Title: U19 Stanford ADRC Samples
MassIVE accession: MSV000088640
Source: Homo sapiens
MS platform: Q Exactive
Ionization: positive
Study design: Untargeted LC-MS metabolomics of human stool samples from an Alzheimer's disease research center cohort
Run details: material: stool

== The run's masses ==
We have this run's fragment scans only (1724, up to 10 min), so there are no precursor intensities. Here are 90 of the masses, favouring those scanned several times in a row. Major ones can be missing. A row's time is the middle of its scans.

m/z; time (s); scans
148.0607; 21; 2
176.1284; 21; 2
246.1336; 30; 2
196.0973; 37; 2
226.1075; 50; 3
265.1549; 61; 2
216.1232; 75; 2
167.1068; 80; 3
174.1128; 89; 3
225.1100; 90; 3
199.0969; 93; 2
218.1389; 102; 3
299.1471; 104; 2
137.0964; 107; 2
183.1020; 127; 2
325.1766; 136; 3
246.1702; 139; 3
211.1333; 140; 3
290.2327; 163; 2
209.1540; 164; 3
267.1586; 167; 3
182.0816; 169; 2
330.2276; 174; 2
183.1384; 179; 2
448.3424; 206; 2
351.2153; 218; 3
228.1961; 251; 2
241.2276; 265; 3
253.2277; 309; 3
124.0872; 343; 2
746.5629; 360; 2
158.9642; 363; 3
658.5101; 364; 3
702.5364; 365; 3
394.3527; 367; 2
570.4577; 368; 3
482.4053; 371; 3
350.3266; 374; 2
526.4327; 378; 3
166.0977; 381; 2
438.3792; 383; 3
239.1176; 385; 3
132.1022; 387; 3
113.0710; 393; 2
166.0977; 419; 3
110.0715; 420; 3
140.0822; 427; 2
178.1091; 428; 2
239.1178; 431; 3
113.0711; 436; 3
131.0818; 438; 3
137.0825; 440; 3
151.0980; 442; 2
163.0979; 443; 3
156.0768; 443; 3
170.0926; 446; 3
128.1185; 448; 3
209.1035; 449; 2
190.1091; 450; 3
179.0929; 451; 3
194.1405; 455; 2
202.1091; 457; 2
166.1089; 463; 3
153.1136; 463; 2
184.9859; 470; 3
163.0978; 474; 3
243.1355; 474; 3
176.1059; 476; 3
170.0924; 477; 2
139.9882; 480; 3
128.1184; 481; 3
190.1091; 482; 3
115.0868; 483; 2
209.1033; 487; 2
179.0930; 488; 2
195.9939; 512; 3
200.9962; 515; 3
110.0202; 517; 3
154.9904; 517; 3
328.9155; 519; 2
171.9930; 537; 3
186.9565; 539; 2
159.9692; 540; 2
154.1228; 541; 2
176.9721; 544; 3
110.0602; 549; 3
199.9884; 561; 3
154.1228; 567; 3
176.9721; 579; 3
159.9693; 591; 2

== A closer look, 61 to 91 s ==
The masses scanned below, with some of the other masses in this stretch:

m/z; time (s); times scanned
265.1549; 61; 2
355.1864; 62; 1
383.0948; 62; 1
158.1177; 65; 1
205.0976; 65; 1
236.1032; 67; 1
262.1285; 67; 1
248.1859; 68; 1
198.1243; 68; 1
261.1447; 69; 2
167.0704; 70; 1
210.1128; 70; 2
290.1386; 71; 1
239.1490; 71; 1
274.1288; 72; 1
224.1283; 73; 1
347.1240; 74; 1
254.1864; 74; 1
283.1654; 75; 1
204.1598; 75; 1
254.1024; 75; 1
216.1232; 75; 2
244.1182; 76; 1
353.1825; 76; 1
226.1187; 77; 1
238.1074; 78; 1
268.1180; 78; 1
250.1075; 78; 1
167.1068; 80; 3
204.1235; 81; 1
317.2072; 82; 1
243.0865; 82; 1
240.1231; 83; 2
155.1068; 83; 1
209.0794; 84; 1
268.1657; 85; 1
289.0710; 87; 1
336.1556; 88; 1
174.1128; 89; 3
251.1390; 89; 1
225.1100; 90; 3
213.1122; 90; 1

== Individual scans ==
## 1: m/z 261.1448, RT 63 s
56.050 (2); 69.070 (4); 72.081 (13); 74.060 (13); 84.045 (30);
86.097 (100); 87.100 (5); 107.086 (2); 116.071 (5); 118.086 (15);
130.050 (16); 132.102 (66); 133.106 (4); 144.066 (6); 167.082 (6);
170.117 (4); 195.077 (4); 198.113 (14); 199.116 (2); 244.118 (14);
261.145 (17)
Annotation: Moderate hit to gamma-Glutamylleucine, CC(C)CC(NC(=O)CCC(N)C(=O)O)C(=O)O; C11H20N2O5 as [M+H]+. The formula is firmer than the structure. Class: Organic acids and derivatives > Carboxylic acids and derivatives.
Peaks: 56.050 C3H6N+; 84.045 C4H6NO+; 86.097 C5H12N+; 130.050 C5H8NO3+; 132.102 C6H14NO2+; 170.117 C9H16NO2+; 198.113 C10H16NO3+; 244.118 C11H18NO5+; 261.145 C11H21N2O5+ (precursor)

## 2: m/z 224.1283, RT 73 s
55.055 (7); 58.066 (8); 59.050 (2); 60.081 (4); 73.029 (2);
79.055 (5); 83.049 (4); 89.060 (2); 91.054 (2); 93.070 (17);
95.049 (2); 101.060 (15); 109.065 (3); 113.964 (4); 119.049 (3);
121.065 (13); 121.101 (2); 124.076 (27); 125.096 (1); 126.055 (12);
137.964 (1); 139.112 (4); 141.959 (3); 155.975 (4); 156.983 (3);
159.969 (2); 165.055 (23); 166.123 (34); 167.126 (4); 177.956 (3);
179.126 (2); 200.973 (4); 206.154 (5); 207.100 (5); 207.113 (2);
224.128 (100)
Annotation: Composition C12H18NO3+; not identified further.
Peaks: 55.055 C4H7+; 58.066 C3H8N+; 59.050 C3H7O+; 60.081 C3H10N+; 73.029 C3H5O2+; 79.055 C6H7+; 83.049 C5H7O+; 91.054 C7H7+; 93.070 C7H9+; 95.049 C6H7O+; 101.060 C5H9O2+; 109.065 C7H9O+; 119.049 C8H7O+; 121.065 C8H9O+; 121.101 C9H13+; 124.076 C7H10NO+; 125.096 C8H13O+; 126.055 C6H8NO2+; 139.112 C9H15O+; 165.055 C9H9O3+; 166.123 C10H16NO+; 224.128 C12H18NO3+ (precursor)

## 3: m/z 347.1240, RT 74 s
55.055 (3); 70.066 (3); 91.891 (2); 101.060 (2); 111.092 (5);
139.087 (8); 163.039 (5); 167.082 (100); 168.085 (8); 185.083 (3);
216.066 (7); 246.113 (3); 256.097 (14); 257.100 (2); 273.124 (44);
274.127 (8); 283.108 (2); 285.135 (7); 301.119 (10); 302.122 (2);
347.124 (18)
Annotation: Likely formula C17H18N2O6 ([M+H]+, ion C17H19N2O6+).
Peaks: 111.092 C6H11N2+; 139.087 C7H11N2O+; 163.039 C9H7O3+; 167.082 C8H11N2O2+; 216.066 C12H10NO3+; 256.097 C15H14NO3+; 273.124 C15H17N2O3+; 301.119 C16H17N2O4+; 347.124 C17H19N2O6+ (precursor)

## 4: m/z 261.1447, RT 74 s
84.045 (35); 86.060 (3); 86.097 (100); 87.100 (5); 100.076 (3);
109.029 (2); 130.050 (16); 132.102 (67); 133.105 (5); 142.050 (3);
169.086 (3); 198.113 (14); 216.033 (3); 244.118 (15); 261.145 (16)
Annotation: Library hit: gamma-Glutamylleucine; C11H20N2O5; [M+H]+; CC(C)CC(NC(=O)CCC(N)C(=O)O)C(=O)O. Regioisomers cannot be ruled out by MS2. (Organic acids and derivatives > Carboxylic acids and derivatives).
Peaks: 84.045 C4H6NO+; 86.060 C4H8NO+; 86.097 C5H12N+; 130.050 C5H8NO3+; 132.102 C6H14NO2+; 142.050 C6H8NO3+; 169.086 C9H13O3+; 198.113 C10H16NO3+; 244.118 C11H18NO5+; 261.145 C11H21N2O5+ (precursor)

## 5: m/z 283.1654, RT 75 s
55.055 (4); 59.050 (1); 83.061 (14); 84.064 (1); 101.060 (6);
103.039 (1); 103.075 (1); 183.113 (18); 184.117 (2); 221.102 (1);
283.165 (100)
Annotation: Ion formula probably C14H23N2O4+.
Peaks: 55.055 C4H7+; 59.050 C3H7O+; 83.061 C4H7N2+; 101.060 C5H9O2+; 103.039 C4H7O3+; 183.113 C9H15N2O2+; 283.165 C14H23N2O4+ (precursor)
Chance of each structure for C14H23N2O4 [M]+: Cc1n(CCCCC(=O)O)cc[n+]1CCCCC(=O)O (in silico), p=16%; something else, p=84%

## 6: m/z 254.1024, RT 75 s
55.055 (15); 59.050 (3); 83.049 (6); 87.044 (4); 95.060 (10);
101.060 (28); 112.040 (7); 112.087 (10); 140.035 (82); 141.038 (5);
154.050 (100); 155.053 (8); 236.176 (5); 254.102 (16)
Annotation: Composition C12H16NO5+; not identified further. Likely class: Pyridines and derivatives.
Peaks: 55.055 C4H7+; 83.049 C5H7O+; 101.060 C5H9O2+; 112.040 C5H6NO2+; 140.035 C6H6NO3+; 154.050 C7H8NO3+; 254.102 C12H16NO5+ (precursor)

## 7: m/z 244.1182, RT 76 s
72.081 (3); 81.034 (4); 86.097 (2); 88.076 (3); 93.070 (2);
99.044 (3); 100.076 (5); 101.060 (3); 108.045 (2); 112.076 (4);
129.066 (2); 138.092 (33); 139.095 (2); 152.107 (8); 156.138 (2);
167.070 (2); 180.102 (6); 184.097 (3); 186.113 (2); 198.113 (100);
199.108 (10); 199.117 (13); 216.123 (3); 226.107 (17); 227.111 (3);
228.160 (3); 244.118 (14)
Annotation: Likely formula C11H17NO5 ([M+H]+, ion C11H18NO5+). Likely class: Carboxylic acids and derivatives.
Peaks: 100.076 C5H10NO+; 112.076 C6H10NO+; 138.092 C8H12NO+; 152.107 C9H14NO+; 180.102 C10H14NO2+; 198.113 C10H16NO3+; 226.107 C11H16NO4+; 244.118 C11H18NO5+ (precursor)
Chance of each structure for C11H17NO5 [M+H]+: O=C(O)CCCC(C(=O)O)N1CCCCC1=O (in silico), p=8%; CC(C)C(NC(=O)CC=CCC(=O)O)C(=O)O (in silico), p=5%; something else, p=87%

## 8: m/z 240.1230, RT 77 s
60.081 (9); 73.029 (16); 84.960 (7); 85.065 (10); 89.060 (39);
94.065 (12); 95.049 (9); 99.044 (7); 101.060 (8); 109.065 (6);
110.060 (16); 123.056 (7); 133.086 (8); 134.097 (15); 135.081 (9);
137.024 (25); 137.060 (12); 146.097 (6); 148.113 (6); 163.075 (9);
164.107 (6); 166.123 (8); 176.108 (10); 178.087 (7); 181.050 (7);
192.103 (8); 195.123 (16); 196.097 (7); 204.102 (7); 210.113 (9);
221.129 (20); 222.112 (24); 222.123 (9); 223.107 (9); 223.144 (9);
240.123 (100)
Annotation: Composition C12H18NO4+; not identified further.
Peaks: 60.081 C3H10N+; 73.029 C3H5O2+; 85.065 C5H9O+; 89.060 C4H9O2+; 94.065 C6H8N+; 95.049 C6H7O+; 99.044 C5H7O2+; 101.060 C5H9O2+; 109.065 C7H9O+; 110.060 C6H8NO+; 133.086 C6H13O3+; 134.097 C9H12N+; 135.081 C9H11O+; 137.024 C7H5O3+; 137.060 C8H9O2+; 146.097 C10H12N+; 148.113 C10H14N+; 163.075 C10H11O2+; 164.107 C10H14NO+; 166.123 C10H16NO+; 176.108 C11H14NO+; 178.087 C10H12NO2+; 181.050 C9H9O4+; 192.103 C11H14NO2+; 196.097 C10H14NO3+; 204.102 C12H14NO2+; 210.113 C11H16NO3+; 222.112 C12H16NO3+; 240.123 C12H18NO4+ (precursor)

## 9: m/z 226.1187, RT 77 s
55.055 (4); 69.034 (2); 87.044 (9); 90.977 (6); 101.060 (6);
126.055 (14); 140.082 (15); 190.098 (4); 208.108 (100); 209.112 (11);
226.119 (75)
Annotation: Likely formula C10H15N3O3 ([M+H]+, ion C10H16N3O3+).
Peaks: 87.044 C4H7O2+; 101.060 C5H9O2+; 126.055 C6H8NO2+; 140.082 C6H10N3O+; 208.108 C10H14N3O2+; 226.119 C10H16N3O3+ (precursor)
Chance of each structure for C10H15N3O3 [M+H]+: O=C(O)CCCn1nc2n(c1=O)CCCC2, p=7%; 4-[(4-methoxy-6-methylpyrimidin-2-yl)amino]butanoic acid, COc1cc(C)nc(NCCCC(=O)O)n1, p=7%; something else, p=86%

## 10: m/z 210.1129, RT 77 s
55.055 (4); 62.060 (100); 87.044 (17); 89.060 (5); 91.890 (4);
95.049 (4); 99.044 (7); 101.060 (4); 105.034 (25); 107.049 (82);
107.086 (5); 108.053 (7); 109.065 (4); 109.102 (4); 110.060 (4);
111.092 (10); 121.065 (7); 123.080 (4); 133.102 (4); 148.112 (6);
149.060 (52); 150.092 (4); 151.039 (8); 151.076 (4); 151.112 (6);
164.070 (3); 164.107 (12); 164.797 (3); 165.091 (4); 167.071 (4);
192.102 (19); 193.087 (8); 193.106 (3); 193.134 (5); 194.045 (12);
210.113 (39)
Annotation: Composition C11H16NO3+; not identified further.
Peaks: 55.055 C4H7+; 62.060 C2H8NO+; 87.044 C4H7O2+; 95.049 C6H7O+; 99.044 C5H7O2+; 101.060 C5H9O2+; 105.034 C7H5O+; 107.049 C7H7O+; 107.086 C8H11+; 110.060 C6H8NO+; 121.065 C8H9O+; 148.112 C10H14N+; 149.060 C9H9O2+; 151.039 C8H7O3+; 151.112 C10H15O+; 164.107 C10H14NO+; 165.091 C10H13O2+; 192.102 C11H14NO2+; 193.087 C11H13O3+; 210.113 C11H16NO3+ (precursor)

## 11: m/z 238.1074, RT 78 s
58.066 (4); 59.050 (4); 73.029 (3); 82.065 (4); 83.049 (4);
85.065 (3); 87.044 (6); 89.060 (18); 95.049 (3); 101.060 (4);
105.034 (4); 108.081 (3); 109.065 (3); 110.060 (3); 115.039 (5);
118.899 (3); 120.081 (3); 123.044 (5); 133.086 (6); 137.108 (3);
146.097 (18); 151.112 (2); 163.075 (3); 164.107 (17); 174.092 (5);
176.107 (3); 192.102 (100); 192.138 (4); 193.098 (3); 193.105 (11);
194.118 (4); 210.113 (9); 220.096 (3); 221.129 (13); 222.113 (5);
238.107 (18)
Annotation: Likely formula C12H15NO4 ([M+H]+, ion C12H16NO4+).
Peaks: 58.066 C3H8N+; 82.065 C5H8N+; 87.044 C4H7O2+; 89.060 C4H9O2+; 101.060 C5H9O2+; 105.034 C7H5O+; 115.039 C5H7O3+; 123.044 C7H7O2+; 133.086 C6H13O3+; 146.097 C10H12N+; 164.107 C10H14NO+; 174.092 C11H12NO+; 192.102 C11H14NO2+; 194.118 C11H16NO2+; 210.113 C11H16NO3+; 238.107 C12H16NO4+ (precursor)
Chance of each structure for C12H15NO4 [M+H]+: CC1OC(=O)Cn2c(C=O)ccc2C(O)C1C, p=5%; Cc1ccc(C=O)n1CCCCC(=O)C(=O)O (in silico), p=5%; CC1OC(=O)C(n2c(C=O)ccc2CO)C1C, p=4%; something else, p=86%

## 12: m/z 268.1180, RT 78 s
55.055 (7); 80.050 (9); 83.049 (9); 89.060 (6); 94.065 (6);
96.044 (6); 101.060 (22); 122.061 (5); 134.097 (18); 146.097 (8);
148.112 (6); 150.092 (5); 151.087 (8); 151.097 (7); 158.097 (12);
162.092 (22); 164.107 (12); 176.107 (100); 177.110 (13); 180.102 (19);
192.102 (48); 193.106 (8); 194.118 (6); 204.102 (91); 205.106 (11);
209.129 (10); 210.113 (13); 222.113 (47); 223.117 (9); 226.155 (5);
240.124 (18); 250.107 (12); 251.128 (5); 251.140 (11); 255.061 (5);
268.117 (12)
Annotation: Composition C13H18NO5+; not identified further.
Peaks: 55.055 C4H7+; 80.050 C5H6N+; 83.049 C5H7O+; 89.060 C4H9O2+; 94.065 C6H8N+; 96.044 C5H6NO+; 101.060 C5H9O2+; 122.061 C7H8NO+; 134.097 C9H12N+; 146.097 C10H12N+; 148.112 C10H14N+; 150.092 C9H12NO+; 158.097 C11H12N+; 162.092 C10H12NO+; 164.107 C10H14NO+; 176.107 C11H14NO+; 180.102 C10H14NO2+; 192.102 C11H14NO2+; 194.118 C11H16NO2+; 204.102 C12H14NO2+; 210.113 C11H16NO3+; 222.113 C12H16NO3+; 240.124 C12H18NO4+; 250.107 C13H16NO4+; 268.117 C13H18NO5+ (precursor)

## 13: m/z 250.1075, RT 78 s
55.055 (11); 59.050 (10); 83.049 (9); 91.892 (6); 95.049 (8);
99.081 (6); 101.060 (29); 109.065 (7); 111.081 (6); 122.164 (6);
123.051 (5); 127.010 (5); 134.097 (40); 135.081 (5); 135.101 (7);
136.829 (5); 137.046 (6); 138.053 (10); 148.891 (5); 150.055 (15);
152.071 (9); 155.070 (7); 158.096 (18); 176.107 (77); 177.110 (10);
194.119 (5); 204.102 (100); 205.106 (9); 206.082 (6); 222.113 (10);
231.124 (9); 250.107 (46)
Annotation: Composition C13H16NO4+; not identified further.
Peaks: 55.055 C4H7+; 59.050 C3H7O+; 83.049 C5H7O+; 95.049 C6H7O+; 99.081 C6H11O+; 101.060 C5H9O2+; 109.065 C7H9O+; 111.081 C7H11O+; 134.097 C9H12N+; 135.081 C9H11O+; 150.055 C8H8NO2+; 152.071 C8H10NO2+; 155.070 C8H11O3+; 158.096 C11H12N+; 176.107 C11H14NO+; 194.119 C11H16NO2+; 204.102 C12H14NO2+; 206.082 C11H12NO3+; 222.113 C12H16NO3+; 250.107 C13H16NO4+ (precursor)

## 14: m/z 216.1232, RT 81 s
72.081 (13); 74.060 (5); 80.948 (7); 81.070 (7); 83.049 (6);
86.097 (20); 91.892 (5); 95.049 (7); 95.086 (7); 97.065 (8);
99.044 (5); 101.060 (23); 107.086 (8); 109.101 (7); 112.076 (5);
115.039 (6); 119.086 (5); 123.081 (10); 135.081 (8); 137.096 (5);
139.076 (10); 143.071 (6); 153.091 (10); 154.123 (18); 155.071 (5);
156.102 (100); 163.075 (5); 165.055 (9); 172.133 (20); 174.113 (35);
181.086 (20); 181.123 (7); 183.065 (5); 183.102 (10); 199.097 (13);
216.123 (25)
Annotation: Composition C10H18NO4+; not identified further.
Peaks: 72.081 C4H10N+; 74.060 C3H8NO+; 81.070 C6H9+; 83.049 C5H7O+; 86.097 C5H12N+; 95.049 C6H7O+; 95.086 C7H11+; 97.065 C6H9O+; 99.044 C5H7O2+; 101.060 C5H9O2+; 107.086 C8H11+; 109.101 C8H13+; 112.076 C6H10NO+; 115.039 C5H7O3+; 119.086 C9H11+; 123.081 C8H11O+; 135.081 C9H11O+; 137.096 C9H13O+; 139.076 C8H11O2+; 143.071 C7H11O3+; 153.091 C9H13O2+; 154.123 C9H16NO+; 155.071 C8H11O3+; 156.102 C8H14NO2+; 163.075 C10H11O2+; 172.133 C9H18NO2+; 174.113 C8H16NO3+; 181.086 C10H13O3+; 199.097 C10H15O4+; 216.123 C10H18NO4+ (precursor)

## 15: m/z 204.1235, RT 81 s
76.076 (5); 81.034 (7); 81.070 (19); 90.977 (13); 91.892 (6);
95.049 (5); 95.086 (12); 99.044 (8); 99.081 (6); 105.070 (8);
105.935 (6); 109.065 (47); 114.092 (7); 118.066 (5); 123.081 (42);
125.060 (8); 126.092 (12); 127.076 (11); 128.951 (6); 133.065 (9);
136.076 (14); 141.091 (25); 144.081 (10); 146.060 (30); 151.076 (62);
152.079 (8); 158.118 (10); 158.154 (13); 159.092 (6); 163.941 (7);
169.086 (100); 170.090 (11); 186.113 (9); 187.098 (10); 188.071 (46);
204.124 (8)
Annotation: Composition C9H18NO4+; not identified further.
Peaks: 81.034 C5H5O+; 81.070 C6H9+; 95.049 C6H7O+; 95.086 C7H11+; 99.044 C5H7O2+; 99.081 C6H11O+; 105.070 C8H9+; 109.065 C7H9O+; 123.081 C8H11O+; 125.060 C7H9O2+; 127.076 C7H11O2+; 133.065 C9H9O+; 141.091 C8H13O2+; 151.076 C9H11O2+; 158.118 C8H16NO2+; 169.086 C9H13O3+; 186.113 C9H16NO3+; 187.098 C9H15O4+; 204.124 C9H18NO4+ (precursor)

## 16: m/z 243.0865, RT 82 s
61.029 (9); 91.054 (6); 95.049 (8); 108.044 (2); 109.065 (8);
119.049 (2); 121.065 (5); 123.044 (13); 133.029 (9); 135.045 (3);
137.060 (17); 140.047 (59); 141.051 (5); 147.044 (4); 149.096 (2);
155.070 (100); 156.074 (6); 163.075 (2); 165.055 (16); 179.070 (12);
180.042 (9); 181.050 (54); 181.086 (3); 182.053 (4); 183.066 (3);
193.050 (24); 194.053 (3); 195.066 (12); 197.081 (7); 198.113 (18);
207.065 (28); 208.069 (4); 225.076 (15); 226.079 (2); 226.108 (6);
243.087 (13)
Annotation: Likely formula C11H14O6 ([M+H]+, ion C11H15O6+). Likely class: Organooxygen compounds.
Peaks: 61.029 C2H5O2+; 91.054 C7H7+; 95.049 C6H7O+; 109.065 C7H9O+; 121.065 C8H9O+; 123.044 C7H7O2+; 133.029 C8H5O2+; 137.060 C8H9O2+; 140.047 C7H8O3+•; 147.044 C9H7O2+; 155.070 C8H11O3+; 165.055 C9H9O3+; 179.070 C10H11O3+; 181.050 C9H9O4+; 193.050 C10H9O4+; 195.066 C10H11O4+; 197.081 C10H13O4+; 207.065 C11H11O4+; 225.076 C11H13O5+; 243.087 C11H15O6+ (precursor)
Chance of each structure for C11H14O6 [M+H]+: 2,3-dihydroxy-1-(4-hydroxy-3,5-dimethoxyphenyl)propan-1-one, COc1cc(C(=O)C(O)CO)cc(OC)c1O, p=48%; methyl 2-hydroxy-2-(4-hydroxy-3,5-dimethoxyphenyl)acetate, COC(=O)C(O)c1cc(OC)c(O)c(OC)c1, p=4%; something else, p=48%

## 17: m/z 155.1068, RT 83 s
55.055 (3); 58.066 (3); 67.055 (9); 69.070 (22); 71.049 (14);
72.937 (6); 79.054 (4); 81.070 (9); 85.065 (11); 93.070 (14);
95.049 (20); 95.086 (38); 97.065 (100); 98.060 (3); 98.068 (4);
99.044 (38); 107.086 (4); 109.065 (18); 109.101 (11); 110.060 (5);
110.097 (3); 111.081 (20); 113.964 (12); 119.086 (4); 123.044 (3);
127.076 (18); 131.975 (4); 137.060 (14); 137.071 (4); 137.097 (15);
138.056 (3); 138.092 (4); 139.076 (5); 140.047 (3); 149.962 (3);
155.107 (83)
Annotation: Composition C9H15O2+; not identified further.
Peaks: 67.055 C5H7+; 69.070 C5H9+; 71.049 C4H7O+; 81.070 C6H9+; 85.065 C5H9O+; 93.070 C7H9+; 95.049 C6H7O+; 95.086 C7H11+; 97.065 C6H9O+; 99.044 C5H7O2+; 109.065 C7H9O+; 109.101 C8H13+; 111.081 C7H11O+; 127.076 C7H11O2+; 137.097 C9H13O+; 139.076 C8H11O2+; 155.107 C9H15O2+ (precursor)

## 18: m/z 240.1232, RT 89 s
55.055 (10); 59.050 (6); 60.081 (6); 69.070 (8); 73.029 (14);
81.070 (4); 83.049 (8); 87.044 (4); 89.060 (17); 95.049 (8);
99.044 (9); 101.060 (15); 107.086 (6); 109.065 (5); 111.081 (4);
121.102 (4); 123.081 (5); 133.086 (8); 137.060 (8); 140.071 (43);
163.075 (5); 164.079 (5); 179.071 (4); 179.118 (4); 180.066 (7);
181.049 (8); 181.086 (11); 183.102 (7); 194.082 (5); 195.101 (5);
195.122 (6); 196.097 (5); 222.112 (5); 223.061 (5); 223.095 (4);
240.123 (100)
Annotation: Composition C12H18NO4+; not identified further.
Peaks: 55.055 C4H7+; 59.050 C3H7O+; 60.081 C3H10N+; 69.070 C5H9+; 73.029 C3H5O2+; 81.070 C6H9+; 83.049 C5H7O+; 87.044 C4H7O2+; 89.060 C4H9O2+; 95.049 C6H7O+; 99.044 C5H7O2+; 101.060 C5H9O2+; 107.086 C8H11+; 109.065 C7H9O+; 111.081 C7H11O+; 121.102 C9H13+; 123.081 C8H11O+; 133.086 C6H13O3+; 137.060 C8H9O2+; 140.071 C7H10NO2+; 163.075 C10H11O2+; 179.071 C10H11O3+; 180.066 C9H10NO3+; 181.049 C9H9O4+; 181.086 C10H13O3+; 183.102 C10H15O3+; 194.082 C10H12NO3+; 195.101 C11H15O3+; 196.097 C10H14NO3+; 222.112 C12H16NO3+; 240.123 C12H18NO4+ (precursor)

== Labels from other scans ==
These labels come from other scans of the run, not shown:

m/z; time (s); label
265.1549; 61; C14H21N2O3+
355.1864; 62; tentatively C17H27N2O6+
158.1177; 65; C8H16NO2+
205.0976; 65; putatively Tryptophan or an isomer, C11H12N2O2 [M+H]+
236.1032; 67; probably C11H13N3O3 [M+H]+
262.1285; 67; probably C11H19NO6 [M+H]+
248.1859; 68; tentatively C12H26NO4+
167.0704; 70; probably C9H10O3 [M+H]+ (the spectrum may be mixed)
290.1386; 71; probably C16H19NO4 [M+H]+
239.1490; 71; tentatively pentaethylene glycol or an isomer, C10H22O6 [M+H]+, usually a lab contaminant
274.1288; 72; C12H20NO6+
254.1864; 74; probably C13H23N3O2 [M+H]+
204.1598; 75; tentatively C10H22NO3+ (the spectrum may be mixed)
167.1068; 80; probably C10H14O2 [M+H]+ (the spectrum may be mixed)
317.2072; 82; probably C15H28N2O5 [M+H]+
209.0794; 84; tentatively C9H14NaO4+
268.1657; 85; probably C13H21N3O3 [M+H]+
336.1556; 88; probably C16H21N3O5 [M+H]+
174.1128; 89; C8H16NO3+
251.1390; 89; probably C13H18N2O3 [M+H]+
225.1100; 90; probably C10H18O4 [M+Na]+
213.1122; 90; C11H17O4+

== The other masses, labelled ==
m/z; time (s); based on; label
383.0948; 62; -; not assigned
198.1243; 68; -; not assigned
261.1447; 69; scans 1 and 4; putatively gamma-Glutamylleucine or an isomer, C11H20N2O5 [M+H]+
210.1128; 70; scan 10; C11H16NO3+
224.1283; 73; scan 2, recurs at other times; C12H18NO3+ (perhaps background, or a peak's tail)
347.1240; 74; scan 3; probably C17H18N2O6 [M+H]+
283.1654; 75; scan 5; tentatively C14H23N2O4+
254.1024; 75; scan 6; C12H16NO5+
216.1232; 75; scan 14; C10H18NO4+
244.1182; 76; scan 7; probably C11H17NO5 [M+H]+
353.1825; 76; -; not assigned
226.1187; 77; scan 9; probably C10H15N3O3 [M+H]+
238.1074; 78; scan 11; probably C12H15NO4 [M+H]+
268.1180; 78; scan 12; C13H18NO5+
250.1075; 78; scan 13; C13H16NO4+
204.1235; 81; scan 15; C9H18NO4+
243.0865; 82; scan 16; probably C11H14O6 [M+H]+
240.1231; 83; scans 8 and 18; C12H18NO4+
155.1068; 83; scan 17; C9H15O2+
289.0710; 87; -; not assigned